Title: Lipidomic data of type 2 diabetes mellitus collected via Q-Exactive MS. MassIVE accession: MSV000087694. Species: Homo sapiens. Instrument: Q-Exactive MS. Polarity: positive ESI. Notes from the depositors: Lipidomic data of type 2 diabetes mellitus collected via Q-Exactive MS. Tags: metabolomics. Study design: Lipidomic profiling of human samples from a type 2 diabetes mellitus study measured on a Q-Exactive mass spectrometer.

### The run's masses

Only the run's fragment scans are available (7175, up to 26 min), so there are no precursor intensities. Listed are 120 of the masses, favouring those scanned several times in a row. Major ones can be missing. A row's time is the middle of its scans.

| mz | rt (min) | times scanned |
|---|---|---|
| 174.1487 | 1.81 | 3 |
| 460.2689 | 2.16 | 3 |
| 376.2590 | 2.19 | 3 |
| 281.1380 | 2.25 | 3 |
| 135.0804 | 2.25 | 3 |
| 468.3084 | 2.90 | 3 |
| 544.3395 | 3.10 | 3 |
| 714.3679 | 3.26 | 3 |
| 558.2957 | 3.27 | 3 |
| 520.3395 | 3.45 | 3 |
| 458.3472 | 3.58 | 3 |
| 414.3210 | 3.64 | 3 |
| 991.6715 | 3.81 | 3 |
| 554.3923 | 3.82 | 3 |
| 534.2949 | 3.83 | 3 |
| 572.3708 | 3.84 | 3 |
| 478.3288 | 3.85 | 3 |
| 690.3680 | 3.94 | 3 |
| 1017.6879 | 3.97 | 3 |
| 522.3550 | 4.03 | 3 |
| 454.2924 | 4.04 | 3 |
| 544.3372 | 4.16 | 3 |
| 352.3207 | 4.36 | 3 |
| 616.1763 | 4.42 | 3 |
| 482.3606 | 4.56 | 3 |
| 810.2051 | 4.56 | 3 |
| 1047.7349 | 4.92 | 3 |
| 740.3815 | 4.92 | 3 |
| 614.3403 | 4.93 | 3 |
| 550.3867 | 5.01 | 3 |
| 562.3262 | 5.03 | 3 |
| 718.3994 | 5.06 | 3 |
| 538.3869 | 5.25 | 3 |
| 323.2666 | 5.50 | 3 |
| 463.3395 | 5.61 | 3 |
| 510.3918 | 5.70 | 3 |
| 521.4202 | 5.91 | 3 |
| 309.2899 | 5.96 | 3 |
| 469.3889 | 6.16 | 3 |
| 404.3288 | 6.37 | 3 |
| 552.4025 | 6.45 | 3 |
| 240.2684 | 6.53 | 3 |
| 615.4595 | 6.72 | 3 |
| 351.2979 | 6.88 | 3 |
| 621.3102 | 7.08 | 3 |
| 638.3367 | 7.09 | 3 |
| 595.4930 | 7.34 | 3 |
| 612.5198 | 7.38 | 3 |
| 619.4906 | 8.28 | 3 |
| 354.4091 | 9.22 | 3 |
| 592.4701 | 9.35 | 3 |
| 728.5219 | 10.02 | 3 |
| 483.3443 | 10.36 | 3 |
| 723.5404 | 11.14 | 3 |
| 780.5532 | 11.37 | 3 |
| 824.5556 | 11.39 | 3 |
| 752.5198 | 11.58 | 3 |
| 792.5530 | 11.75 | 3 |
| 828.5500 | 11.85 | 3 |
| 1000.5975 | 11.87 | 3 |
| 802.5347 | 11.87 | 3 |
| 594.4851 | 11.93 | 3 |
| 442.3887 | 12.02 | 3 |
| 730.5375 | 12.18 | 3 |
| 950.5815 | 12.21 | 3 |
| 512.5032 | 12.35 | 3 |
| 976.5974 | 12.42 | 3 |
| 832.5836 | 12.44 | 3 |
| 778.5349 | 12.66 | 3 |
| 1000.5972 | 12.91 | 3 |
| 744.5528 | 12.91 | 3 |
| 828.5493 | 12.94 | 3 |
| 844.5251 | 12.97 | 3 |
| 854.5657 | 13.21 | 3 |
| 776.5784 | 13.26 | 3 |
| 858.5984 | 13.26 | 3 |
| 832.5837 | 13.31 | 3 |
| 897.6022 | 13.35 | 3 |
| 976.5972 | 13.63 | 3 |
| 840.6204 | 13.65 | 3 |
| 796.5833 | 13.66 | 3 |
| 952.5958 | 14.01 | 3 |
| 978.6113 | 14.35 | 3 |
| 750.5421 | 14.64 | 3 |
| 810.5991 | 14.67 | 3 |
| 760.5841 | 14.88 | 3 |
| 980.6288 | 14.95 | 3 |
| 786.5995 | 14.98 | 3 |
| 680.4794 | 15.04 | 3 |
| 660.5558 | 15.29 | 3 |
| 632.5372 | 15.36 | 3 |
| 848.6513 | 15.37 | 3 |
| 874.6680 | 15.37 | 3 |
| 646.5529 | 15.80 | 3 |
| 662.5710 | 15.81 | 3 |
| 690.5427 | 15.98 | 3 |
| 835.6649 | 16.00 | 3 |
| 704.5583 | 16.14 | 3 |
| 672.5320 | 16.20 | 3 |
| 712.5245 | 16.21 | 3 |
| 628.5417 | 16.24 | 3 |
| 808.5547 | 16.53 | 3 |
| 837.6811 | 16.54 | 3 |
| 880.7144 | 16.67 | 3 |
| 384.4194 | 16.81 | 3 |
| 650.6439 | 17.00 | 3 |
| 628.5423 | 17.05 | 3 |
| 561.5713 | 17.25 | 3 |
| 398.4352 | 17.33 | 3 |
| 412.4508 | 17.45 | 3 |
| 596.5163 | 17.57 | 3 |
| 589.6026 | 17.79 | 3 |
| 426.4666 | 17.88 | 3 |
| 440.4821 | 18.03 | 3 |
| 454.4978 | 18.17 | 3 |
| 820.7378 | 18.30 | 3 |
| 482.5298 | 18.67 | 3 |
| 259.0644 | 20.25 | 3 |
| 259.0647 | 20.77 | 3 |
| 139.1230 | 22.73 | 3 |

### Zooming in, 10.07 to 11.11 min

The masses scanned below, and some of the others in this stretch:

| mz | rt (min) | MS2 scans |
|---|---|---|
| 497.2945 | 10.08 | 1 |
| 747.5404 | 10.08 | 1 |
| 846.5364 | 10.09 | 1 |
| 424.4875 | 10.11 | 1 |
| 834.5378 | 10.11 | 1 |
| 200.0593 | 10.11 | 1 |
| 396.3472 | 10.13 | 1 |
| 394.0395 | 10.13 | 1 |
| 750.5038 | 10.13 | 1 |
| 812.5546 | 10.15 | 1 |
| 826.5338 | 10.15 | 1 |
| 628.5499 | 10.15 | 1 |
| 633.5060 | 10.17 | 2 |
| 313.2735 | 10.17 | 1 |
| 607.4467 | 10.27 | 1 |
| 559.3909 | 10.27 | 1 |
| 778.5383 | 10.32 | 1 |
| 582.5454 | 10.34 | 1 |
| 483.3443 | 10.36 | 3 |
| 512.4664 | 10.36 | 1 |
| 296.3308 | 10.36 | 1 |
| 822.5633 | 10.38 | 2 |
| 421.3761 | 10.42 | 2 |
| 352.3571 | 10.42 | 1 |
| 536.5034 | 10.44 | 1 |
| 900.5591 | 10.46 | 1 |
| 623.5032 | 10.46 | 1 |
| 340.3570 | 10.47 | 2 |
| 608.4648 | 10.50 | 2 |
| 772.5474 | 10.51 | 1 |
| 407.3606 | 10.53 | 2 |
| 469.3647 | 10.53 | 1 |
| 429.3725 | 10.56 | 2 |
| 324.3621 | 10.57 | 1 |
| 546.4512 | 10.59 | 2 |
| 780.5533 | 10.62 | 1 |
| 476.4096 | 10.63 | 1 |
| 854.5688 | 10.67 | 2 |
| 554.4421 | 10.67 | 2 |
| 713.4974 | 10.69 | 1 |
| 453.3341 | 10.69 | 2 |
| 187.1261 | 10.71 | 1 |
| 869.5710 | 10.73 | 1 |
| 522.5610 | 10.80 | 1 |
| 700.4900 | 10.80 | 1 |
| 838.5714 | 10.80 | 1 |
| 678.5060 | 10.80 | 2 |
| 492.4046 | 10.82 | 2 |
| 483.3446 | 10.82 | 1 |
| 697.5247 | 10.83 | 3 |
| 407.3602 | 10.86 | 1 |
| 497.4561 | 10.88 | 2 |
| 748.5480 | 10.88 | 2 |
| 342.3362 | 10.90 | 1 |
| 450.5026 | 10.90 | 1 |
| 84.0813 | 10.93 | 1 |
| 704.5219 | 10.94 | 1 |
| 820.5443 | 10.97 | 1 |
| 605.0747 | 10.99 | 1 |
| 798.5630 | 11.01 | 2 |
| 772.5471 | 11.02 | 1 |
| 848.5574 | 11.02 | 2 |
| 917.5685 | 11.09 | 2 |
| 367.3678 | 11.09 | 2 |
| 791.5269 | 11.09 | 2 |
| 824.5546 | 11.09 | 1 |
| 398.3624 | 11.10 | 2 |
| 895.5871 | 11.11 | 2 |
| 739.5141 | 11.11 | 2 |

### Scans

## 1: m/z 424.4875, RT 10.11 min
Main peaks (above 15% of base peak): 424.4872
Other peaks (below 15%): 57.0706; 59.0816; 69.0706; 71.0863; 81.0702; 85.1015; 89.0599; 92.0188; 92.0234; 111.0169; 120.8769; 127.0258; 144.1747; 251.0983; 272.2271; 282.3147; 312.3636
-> Best ion formula, uncertain: C29H62N+.

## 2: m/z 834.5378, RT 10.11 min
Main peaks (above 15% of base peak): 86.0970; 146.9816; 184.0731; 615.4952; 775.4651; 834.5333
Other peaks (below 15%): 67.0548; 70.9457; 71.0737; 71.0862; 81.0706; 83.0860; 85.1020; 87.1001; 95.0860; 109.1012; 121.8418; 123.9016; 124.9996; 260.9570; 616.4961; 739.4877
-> Precursor loses C3H9N to 775.4651. By mass alone: 95.0860 C7H11+, 86.0970 C5H12N+. No formula scored well. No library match.

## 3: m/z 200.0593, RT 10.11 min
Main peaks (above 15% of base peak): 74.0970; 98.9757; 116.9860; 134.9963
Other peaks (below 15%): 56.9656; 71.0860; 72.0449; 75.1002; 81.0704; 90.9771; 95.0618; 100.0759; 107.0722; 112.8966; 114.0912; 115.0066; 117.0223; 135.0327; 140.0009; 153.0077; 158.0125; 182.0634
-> Reads as calcium adduct ion (CaC7H14NO3+). (p = 0.57)

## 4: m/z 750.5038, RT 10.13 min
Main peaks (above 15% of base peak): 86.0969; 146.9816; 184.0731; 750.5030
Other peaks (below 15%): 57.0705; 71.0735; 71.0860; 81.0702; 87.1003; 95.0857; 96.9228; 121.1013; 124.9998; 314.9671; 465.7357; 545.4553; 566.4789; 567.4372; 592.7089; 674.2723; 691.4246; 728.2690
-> The ion is C40H74NNaO8P+. (p = 0.98). Class: Glycerophospholipids.
Peak formulas, by exact mass:
  81.0702 C6H9+
  86.0969 C5H12N+
  95.0857 C7H11+
  146.9816 C2H5NaO4P+
  545.4553 C33H62NaO4+
  750.5030 C40H74NNaO8P+ precursor

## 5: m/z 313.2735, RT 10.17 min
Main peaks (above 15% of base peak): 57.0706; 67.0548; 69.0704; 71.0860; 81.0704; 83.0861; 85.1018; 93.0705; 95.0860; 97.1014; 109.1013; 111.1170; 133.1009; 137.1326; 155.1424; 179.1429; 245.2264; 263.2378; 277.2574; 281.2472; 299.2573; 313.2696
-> The ion is C19H37O3+. (p = 1.00).
Peak formulas, by exact mass:
  57.0706 C4H9+
  67.0548 C5H7+
  69.0704 C5H9+
  71.0860 C5H11+
  81.0704 C6H9+
  83.0861 C6H11+
  85.1018 C6H13+
  93.0705 C7H9+
  95.0860 C7H11+
  97.1014 C7H13+
  109.1013 C8H13+
  111.1170 C8H15+
  133.1009 C10H13+
  137.1326 C10H17+
  245.2264 C18H29+
  263.2378 C18H31O+
  281.2472 C18H33O2+ (loss of CH4O)

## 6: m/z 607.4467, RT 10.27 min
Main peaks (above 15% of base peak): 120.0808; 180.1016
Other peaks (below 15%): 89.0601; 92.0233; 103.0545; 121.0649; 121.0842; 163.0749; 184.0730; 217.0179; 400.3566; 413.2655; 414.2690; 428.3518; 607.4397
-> Likely formula C38H58N2O4 ([M+H]+, ion C38H59N2O4+). (p = 0.97). Class: Carboxylic acids and derivatives.
Peak formulas, by exact mass:
  120.0808 C8H10N+
  180.1016 C10H14NO2+
Possible structures for C38H58N2O4 [M+H]+ (probability):
  CCCCCCCCCCCCCCCCCCC(=O)NC(Cc1ccccc1)C(=O)NC(Cc1ccccc1)C(=O)OC (in silico) (0.08)
  CCCCCCCCCCCCCCCCCCCC(=O)NC(Cc1ccccc1)C(=O)NC(Cc1ccccc1)C(=O)O (in silico) (0.04)
  CCCCCC=CCC=CCC=CCC=CCCCCCC(=O)NC(CC(C)C)C(=O)NC(Cc1ccccc1)C(=O)OC (in silico) (0.03)
  something else (0.85)

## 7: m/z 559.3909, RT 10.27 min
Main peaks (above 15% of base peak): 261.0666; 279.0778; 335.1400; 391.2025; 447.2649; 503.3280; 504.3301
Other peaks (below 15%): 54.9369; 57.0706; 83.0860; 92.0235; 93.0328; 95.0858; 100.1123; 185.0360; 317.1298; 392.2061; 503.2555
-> By mass alone: 100.1123 C6H14N+, 57.0706 C4H9+. No formula scored well. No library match.

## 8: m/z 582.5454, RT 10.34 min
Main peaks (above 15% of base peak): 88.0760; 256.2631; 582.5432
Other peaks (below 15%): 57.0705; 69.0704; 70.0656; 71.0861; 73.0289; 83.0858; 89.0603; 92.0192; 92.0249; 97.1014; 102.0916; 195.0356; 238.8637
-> By mass alone: 102.0916 C5H12NO+, 92.0249 C4H2N3+, 89.0603 C4H9O2+, 88.0760 C4H10NO+, 83.0858 C6H11+, 73.0289 C3H5O2+, 71.0861 C5H11+, 70.0656 C4H8N+, 69.0704 C5H9+, 57.0705 C4H9+. No formula scored well. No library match.

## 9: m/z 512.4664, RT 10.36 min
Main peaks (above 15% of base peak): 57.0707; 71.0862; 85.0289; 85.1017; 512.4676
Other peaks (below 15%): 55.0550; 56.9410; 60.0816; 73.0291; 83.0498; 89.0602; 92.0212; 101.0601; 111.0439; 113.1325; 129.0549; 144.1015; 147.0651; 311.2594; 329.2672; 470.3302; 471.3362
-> The ion is C31H62NO4+. (p = 0.98). Class: Fatty Acyls.
Peak formulas, by exact mass:
  57.0707 C4H9+
  60.0816 C3H10N+
  71.0862 C5H11+
  85.0289 C4H5O2+
  85.1017 C6H13+
  101.0601 C5H9O2+
  111.0439 C6H7O2+
  129.0549 C6H9O3+
  144.1015 C7H14NO2+
  147.0651 C6H11O4+
  311.2594 C19H35O3+
  512.4676 C31H62NO4+ precursor

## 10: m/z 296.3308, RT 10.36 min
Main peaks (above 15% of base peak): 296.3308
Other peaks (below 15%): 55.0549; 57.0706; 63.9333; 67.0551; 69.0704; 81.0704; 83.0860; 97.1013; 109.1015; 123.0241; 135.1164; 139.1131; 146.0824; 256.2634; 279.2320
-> Best ion formula, uncertain: C20H42N+. (p = 0.82).
Peak formulas, by exact mass:
  55.0549 C4H7+
  57.0706 C4H9+
  67.0551 C5H7+
  69.0704 C5H9+
  81.0704 C6H9+
  83.0860 C6H11+
  97.1013 C7H13+
  109.1015 C8H13+
  296.3308 C20H42N+ precursor

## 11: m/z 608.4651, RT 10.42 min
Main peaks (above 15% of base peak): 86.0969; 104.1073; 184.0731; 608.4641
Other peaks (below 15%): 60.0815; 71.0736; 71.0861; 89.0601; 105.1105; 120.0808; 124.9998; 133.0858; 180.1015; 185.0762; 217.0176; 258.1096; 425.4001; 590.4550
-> Fragments are those of a lysophosphatidylcholine. Mass fits LPC 24:0, C32H66NO7P, as [M+H]+. Branching and the place of the chain on the backbone are not determined.
Peak formulas, by exact mass:
  60.0815 C3H10N+
  86.0969 C5H12N+
  104.1073 C5H14NO+
  120.0808 C8H10N+
  124.9998 C2H6O4P+
  184.0731 C5H15NO4P+
  590.4550 C32H65NO6P+ (loss of H2O)
  608.4641 C32H67NO7P+ precursor

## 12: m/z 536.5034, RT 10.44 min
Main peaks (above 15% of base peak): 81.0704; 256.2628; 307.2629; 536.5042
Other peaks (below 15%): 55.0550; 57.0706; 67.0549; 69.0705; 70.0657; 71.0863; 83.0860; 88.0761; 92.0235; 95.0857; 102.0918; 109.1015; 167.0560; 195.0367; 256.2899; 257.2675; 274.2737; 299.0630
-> Best ion formula, uncertain: C34H66NO3+. (p = 0.66).
Peak formulas, by exact mass:
  67.0549 C5H7+
  69.0705 C5H9+
  70.0657 C4H8N+
  81.0704 C6H9+
  83.0860 C6H11+
  88.0761 C4H10NO+
  95.0857 C7H11+
  102.0918 C5H12NO+
  109.1015 C8H13+
  307.2629 C20H35O2+
  536.5042 C34H66NO3+ precursor

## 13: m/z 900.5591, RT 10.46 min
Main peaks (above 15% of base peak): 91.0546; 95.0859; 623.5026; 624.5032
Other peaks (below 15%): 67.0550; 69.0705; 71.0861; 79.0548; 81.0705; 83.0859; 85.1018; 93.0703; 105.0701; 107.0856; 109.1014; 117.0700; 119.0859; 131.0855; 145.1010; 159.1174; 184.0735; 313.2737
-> [M+NH4]+ of PI 38:6, C47H79O13P (rule-based lipid annotation). Only the total of carbons and double bonds is known.
Peak formulas, by exact mass:
  67.0550 C5H7+
  69.0705 C5H9+
  71.0861 C5H11+
  79.0548 C6H7+
  81.0705 C6H9+
  83.0859 C6H11+
  85.1018 C6H13+
  91.0546 C7H7+
  93.0703 C7H9+
  95.0859 C7H11+
  105.0701 C8H9+
  107.0856 C8H11+
  109.1014 C8H13+
  117.0700 C9H9+
  119.0859 C9H11+
  131.0855 C10H11+
  313.2737 C19H37O3+
  623.5026 C34H72O7P+

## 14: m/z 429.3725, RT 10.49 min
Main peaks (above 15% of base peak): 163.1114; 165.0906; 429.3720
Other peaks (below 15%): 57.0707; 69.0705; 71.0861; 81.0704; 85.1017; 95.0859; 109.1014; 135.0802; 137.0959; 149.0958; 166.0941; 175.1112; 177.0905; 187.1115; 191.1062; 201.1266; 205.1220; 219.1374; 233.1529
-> The ion is C29H49O2+. (p = 0.98). Class: Prenol lipids.
Peak formulas, by exact mass:
  57.0707 C4H9+
  71.0861 C5H11+
  81.0704 C6H9+
  85.1017 C6H13+
  95.0859 C7H11+
  149.0958 C10H13O+
  163.1114 C11H15O+
  165.0906 C10H13O2+
  175.1112 C12H15O+
  177.0905 C11H13O2+
  191.1062 C12H15O2+
  205.1220 C13H17O2+
  429.3720 C29H49O2+ precursor
Possible structures for C29H48O2 [M+H]+ (probability):
  Cc1c(C)c2c(c(C)c1O)CCC(C)(C=CCC(C)CCCC(C)CCCC(C)C)O2 (0.26)
  something else (0.74)

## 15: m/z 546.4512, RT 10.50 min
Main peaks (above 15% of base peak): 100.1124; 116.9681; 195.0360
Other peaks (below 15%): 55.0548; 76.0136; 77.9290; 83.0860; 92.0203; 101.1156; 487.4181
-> By mass alone: 100.1124 C6H14N+, 83.0860 C6H11+. No formula scored well. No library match.

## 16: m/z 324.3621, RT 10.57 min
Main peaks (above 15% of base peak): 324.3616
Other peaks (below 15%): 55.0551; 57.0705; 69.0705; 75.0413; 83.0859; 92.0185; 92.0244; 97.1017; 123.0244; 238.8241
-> The ion is C22H46N+. (p = 1.00).
Peak formulas, by exact mass:
  55.0551 C4H7+
  57.0705 C4H9+
  69.0705 C5H9+
  83.0859 C6H11+
  97.1017 C7H13+
  324.3616 C22H46N+ precursor

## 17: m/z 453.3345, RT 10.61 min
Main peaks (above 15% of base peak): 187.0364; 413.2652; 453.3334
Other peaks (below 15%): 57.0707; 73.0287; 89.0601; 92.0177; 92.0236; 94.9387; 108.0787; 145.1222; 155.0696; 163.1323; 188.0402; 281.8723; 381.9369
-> Best ion formula, uncertain: C28H46NaO3+. Another ion of the same compound would help confirm this. (p = 0.74).
Peak formulas, by exact mass:
  187.0364 C9H8NaO3+
  453.3334 C28H46NaO3+ precursor

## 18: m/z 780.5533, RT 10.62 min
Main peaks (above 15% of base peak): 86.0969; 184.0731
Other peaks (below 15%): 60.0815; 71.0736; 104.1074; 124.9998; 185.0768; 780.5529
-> Level 3: PC 36:5 | C44H78NO8P | [M+H]+. Only the total of carbons and double bonds is known.
Peak formulas, by exact mass:
  86.0969 C5H12N+
  124.9998 C2H6O4P+
  184.0731 C5H15NO4P+
  780.5529 C44H79NO8P+ precursor

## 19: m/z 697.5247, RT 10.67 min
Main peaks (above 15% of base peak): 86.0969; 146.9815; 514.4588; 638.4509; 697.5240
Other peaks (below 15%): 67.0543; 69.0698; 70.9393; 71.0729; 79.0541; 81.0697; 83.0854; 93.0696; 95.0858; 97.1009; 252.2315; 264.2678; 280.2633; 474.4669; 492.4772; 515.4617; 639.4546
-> The ion is C37H75N2NaO6P+.

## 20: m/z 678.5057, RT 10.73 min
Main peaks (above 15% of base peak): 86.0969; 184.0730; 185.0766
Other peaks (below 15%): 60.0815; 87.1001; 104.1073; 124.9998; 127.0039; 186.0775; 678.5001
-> Fragments are those of a phosphatidylcholine. Mass fits PC 28:0, C36H72NO8P, as [M+H]+.
Peak formulas, by exact mass:
  86.0969 C5H12N+
  124.9998 C2H6O4P+
  184.0730 C5H15NO4P+

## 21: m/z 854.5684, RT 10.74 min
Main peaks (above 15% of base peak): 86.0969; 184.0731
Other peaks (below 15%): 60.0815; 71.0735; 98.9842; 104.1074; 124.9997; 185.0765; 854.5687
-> [M+H]+ of PC 42:10, C50H80NO8P (rule-based lipid annotation). Only the total of carbons and double bonds is known.
Peak formulas, by exact mass:
  86.0969 C5H12N+
  124.9997 C2H6O4P+
  184.0731 C5H15NO4P+
  854.5687 C50H81NO8P+ precursor

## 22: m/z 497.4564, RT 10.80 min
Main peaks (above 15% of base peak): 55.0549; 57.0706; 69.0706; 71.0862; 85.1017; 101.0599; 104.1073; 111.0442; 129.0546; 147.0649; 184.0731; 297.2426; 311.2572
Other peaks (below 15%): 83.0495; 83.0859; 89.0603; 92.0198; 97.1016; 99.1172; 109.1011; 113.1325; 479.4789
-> By mass alone: 129.0546 C6H9O3+, 113.1325 C8H17+, 111.0442 C6H7O2+, 109.1011 C8H13+, 104.1073 C5H14NO+, 101.0599 C5H9O2+, 99.1172 C7H15+, 97.1016 C7H13+, 89.0603 C4H9O2+, 85.1017 C6H13+, 83.0859 C6H11+, 83.0495 C5H7O+, 71.0862 C5H11+, 69.0706 C5H9+, 55.0549 C4H7+. Commonly read as 104.1073 (choline), though other structures fit. No formula scored well. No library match.

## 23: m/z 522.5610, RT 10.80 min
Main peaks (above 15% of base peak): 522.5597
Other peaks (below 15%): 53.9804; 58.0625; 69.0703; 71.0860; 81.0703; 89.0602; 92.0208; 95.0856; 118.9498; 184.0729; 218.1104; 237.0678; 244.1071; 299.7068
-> By mass alone: 95.0856 C7H11+, 89.0602 C4H9O2+, 81.0703 C6H9+, 71.0860 C5H11+, 69.0703 C5H9+. Commonly read as 89.0602 (polyethylene glycol unit), though other structures fit. No formula scored well. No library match.

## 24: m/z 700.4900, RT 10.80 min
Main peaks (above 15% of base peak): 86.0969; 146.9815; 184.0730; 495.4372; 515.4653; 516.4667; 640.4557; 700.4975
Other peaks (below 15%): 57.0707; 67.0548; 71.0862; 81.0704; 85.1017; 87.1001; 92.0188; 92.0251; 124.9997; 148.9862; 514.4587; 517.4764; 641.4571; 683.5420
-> Appears at about the same time as scan 20, and together they fit one molecule, C36H72NO8P, as [M+H]+ there and [M+Na]+ here. Likely the lipid PC 28:0 (C36H72NO8P, [M+Na]+). (p = 0.81).
Peak formulas, by exact mass:
  57.0707 C4H9+
  67.0548 C5H7+
  71.0862 C5H11+
  81.0704 C6H9+
  85.1017 C6H13+
  86.0969 C5H12N+
  92.0251 C6H4O+•
  146.9815 C2H5NaO4P+
  517.4764 C31H66O3P+
  700.4975 C36H72NNaO8P+ precursor

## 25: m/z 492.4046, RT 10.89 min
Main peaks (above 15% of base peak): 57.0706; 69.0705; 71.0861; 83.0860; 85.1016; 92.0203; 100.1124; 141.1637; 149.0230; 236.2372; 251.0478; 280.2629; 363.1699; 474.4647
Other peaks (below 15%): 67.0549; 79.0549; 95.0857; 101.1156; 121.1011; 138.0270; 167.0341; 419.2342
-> The ion is C30H54NO4+. (p = 0.91).
Peak formulas, by exact mass:
  57.0706 C4H9+
  67.0549 C5H7+
  69.0705 C5H9+
  71.0861 C5H11+
  79.0549 C6H7+
  83.0860 C6H11+
  85.1016 C6H13+
  95.0857 C7H11+
  121.1011 C9H13+
  141.1637 C10H21+
  149.0230 C8H5O3+
  167.0341 C8H7O4+
  236.2372 C16H30N+

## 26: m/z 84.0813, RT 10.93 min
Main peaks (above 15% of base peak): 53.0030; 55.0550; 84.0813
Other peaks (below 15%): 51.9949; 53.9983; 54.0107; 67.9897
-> Best ion formula, uncertain: C5H10N+. (p = 0.85).
Peak formulas, by exact mass:
  55.0550 C4H7+ (loss of CH3N)
  84.0813 C5H10N+ precursor

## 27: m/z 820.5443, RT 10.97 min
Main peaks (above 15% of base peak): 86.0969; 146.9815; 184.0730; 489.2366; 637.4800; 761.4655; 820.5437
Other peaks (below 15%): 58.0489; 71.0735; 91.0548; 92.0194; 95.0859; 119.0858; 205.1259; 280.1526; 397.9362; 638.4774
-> Likely formula C44H80NO9P ([M+Na]+, ion C44H80NNaO9P+). (p = 0.75).
Peak formulas, by exact mass:
  86.0969 C5H12N+
  91.0548 C7H7+
  95.0859 C7H11+
  119.0858 C9H11+
  146.9815 C2H5NaO4P+
  280.1526 C13H23NNaO4+
  820.5437 C44H80NNaO9P+ precursor

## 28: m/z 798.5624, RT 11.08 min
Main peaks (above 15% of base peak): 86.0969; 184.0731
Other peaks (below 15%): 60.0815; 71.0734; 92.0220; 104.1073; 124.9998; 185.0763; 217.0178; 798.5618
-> Appears at about the same time as scan 27, and together they fit one molecule, C44H80NO9P, as [M+Na]+ there and [M+H]+ here. [M+H]+ of PC 36:4;O, C44H80NO9P. (p = 0.97).
Peak formulas, by exact mass:
  86.0969 C5H12N+
  124.9998 C2H6O4P+
  184.0731 C5H15NO4P+
  798.5618 C44H81NO9P+ precursor

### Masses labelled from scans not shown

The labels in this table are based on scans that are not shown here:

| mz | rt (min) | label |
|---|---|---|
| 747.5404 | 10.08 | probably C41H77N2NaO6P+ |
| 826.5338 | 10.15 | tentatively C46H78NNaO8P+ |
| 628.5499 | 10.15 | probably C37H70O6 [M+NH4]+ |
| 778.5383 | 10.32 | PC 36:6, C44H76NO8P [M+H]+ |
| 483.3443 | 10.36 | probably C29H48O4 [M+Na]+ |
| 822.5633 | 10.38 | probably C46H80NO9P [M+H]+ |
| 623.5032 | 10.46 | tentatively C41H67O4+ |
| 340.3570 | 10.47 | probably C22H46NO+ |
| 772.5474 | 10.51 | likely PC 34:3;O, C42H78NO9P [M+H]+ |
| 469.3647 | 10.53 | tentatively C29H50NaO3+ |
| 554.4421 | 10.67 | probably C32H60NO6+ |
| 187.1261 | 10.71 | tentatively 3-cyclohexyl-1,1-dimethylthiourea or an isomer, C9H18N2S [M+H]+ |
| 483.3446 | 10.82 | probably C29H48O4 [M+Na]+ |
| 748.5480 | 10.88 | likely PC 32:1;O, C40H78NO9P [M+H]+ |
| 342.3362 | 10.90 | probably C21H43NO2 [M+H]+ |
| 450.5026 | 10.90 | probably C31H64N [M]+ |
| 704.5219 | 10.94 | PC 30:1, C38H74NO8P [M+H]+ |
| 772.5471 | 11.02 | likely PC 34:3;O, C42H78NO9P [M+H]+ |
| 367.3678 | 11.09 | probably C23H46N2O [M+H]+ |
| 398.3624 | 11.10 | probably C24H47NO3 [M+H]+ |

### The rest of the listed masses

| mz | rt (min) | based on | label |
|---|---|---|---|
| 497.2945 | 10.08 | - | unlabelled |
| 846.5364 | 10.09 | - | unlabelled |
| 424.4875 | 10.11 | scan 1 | tentatively C29H62N+ |
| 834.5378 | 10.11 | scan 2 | unlabelled |
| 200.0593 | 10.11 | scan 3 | probably a calcium adduct ion |
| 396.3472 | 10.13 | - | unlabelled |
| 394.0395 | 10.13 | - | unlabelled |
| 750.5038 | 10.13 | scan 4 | C40H74NNaO8P+ |
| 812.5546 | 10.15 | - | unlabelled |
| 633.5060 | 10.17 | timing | probably [M+Na]+ of the molecule that gives 628.5499 (C37H70O6) |
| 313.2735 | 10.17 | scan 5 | C19H37O3+ |
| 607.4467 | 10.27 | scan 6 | probably C38H58N2O4 [M+H]+ |
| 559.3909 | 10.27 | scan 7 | unlabelled |
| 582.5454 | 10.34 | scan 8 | unlabelled |
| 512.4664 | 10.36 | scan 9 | C31H62NO4+ |
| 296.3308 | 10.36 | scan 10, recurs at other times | tentatively C20H42N+ (perhaps background, or a peak's tail) |
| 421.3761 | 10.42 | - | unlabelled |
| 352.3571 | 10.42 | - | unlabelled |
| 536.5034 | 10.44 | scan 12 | tentatively C34H66NO3+ |
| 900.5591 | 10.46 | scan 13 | PI 38:6, C47H79O13P [M+NH4]+ |
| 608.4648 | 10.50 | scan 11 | LPC 24:0, C32H66NO7P [M+H]+ |
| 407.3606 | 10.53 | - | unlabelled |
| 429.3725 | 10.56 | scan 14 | C29H49O2+ |
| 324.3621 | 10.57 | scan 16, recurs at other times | C22H46N+ (perhaps background, or a peak's tail) |
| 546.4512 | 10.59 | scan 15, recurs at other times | unlabelled (perhaps background, or a peak's tail) |
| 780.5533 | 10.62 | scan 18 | PC 36:5, C44H78NO8P [M+H]+ |
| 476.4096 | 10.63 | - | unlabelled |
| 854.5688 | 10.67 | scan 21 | PC 42:10, C50H80NO8P [M+H]+ |
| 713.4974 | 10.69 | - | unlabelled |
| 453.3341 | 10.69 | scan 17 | tentatively C28H46NaO3+ |
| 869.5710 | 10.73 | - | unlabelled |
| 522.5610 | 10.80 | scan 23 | unlabelled |
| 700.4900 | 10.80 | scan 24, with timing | probably [M+Na]+ of the molecule that gives 678.5060 (PC 28:0) |
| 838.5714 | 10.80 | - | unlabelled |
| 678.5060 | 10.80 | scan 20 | PC 28:0, C36H72NO8P [M+H]+ |
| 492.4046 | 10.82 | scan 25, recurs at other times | C30H54NO4+ (perhaps background, or a peak's tail) |
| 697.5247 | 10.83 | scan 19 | probably C37H75N2NaO6P+ |
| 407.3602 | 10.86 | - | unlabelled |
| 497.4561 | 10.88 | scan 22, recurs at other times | unlabelled (perhaps background, or a peak's tail) |
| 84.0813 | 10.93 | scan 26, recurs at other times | tentatively C5H10N+ (perhaps background, or a peak's tail) |
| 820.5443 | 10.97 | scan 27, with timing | probably [M+Na]+ of the molecule that gives 798.5630 (PC 36:4;O) |
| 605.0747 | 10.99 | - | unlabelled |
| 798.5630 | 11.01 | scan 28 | PC 36:4;O, C44H80NO9P [M+H]+ |
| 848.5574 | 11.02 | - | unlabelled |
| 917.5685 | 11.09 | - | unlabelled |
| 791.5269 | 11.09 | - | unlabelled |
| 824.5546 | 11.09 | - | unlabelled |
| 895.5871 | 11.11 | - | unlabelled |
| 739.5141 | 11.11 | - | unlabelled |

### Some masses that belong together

- At 10.15 min, 2 masses probably come from one molecule, C37H70O6: 628.5499 [M+NH4]+ and 633.5060 [M+Na]+.
- At 10.80 min, 2 masses probably come from one molecule, PC 28:0 (C36H72NO8P): 678.5060 [M+H]+ and 700.4900 [M+Na]+.
- At 11.01 min, 2 masses probably come from one molecule, PC 36:4;O (C44H80NO9P): 798.5630 [M+H]+ and 820.5443 [M+Na]+.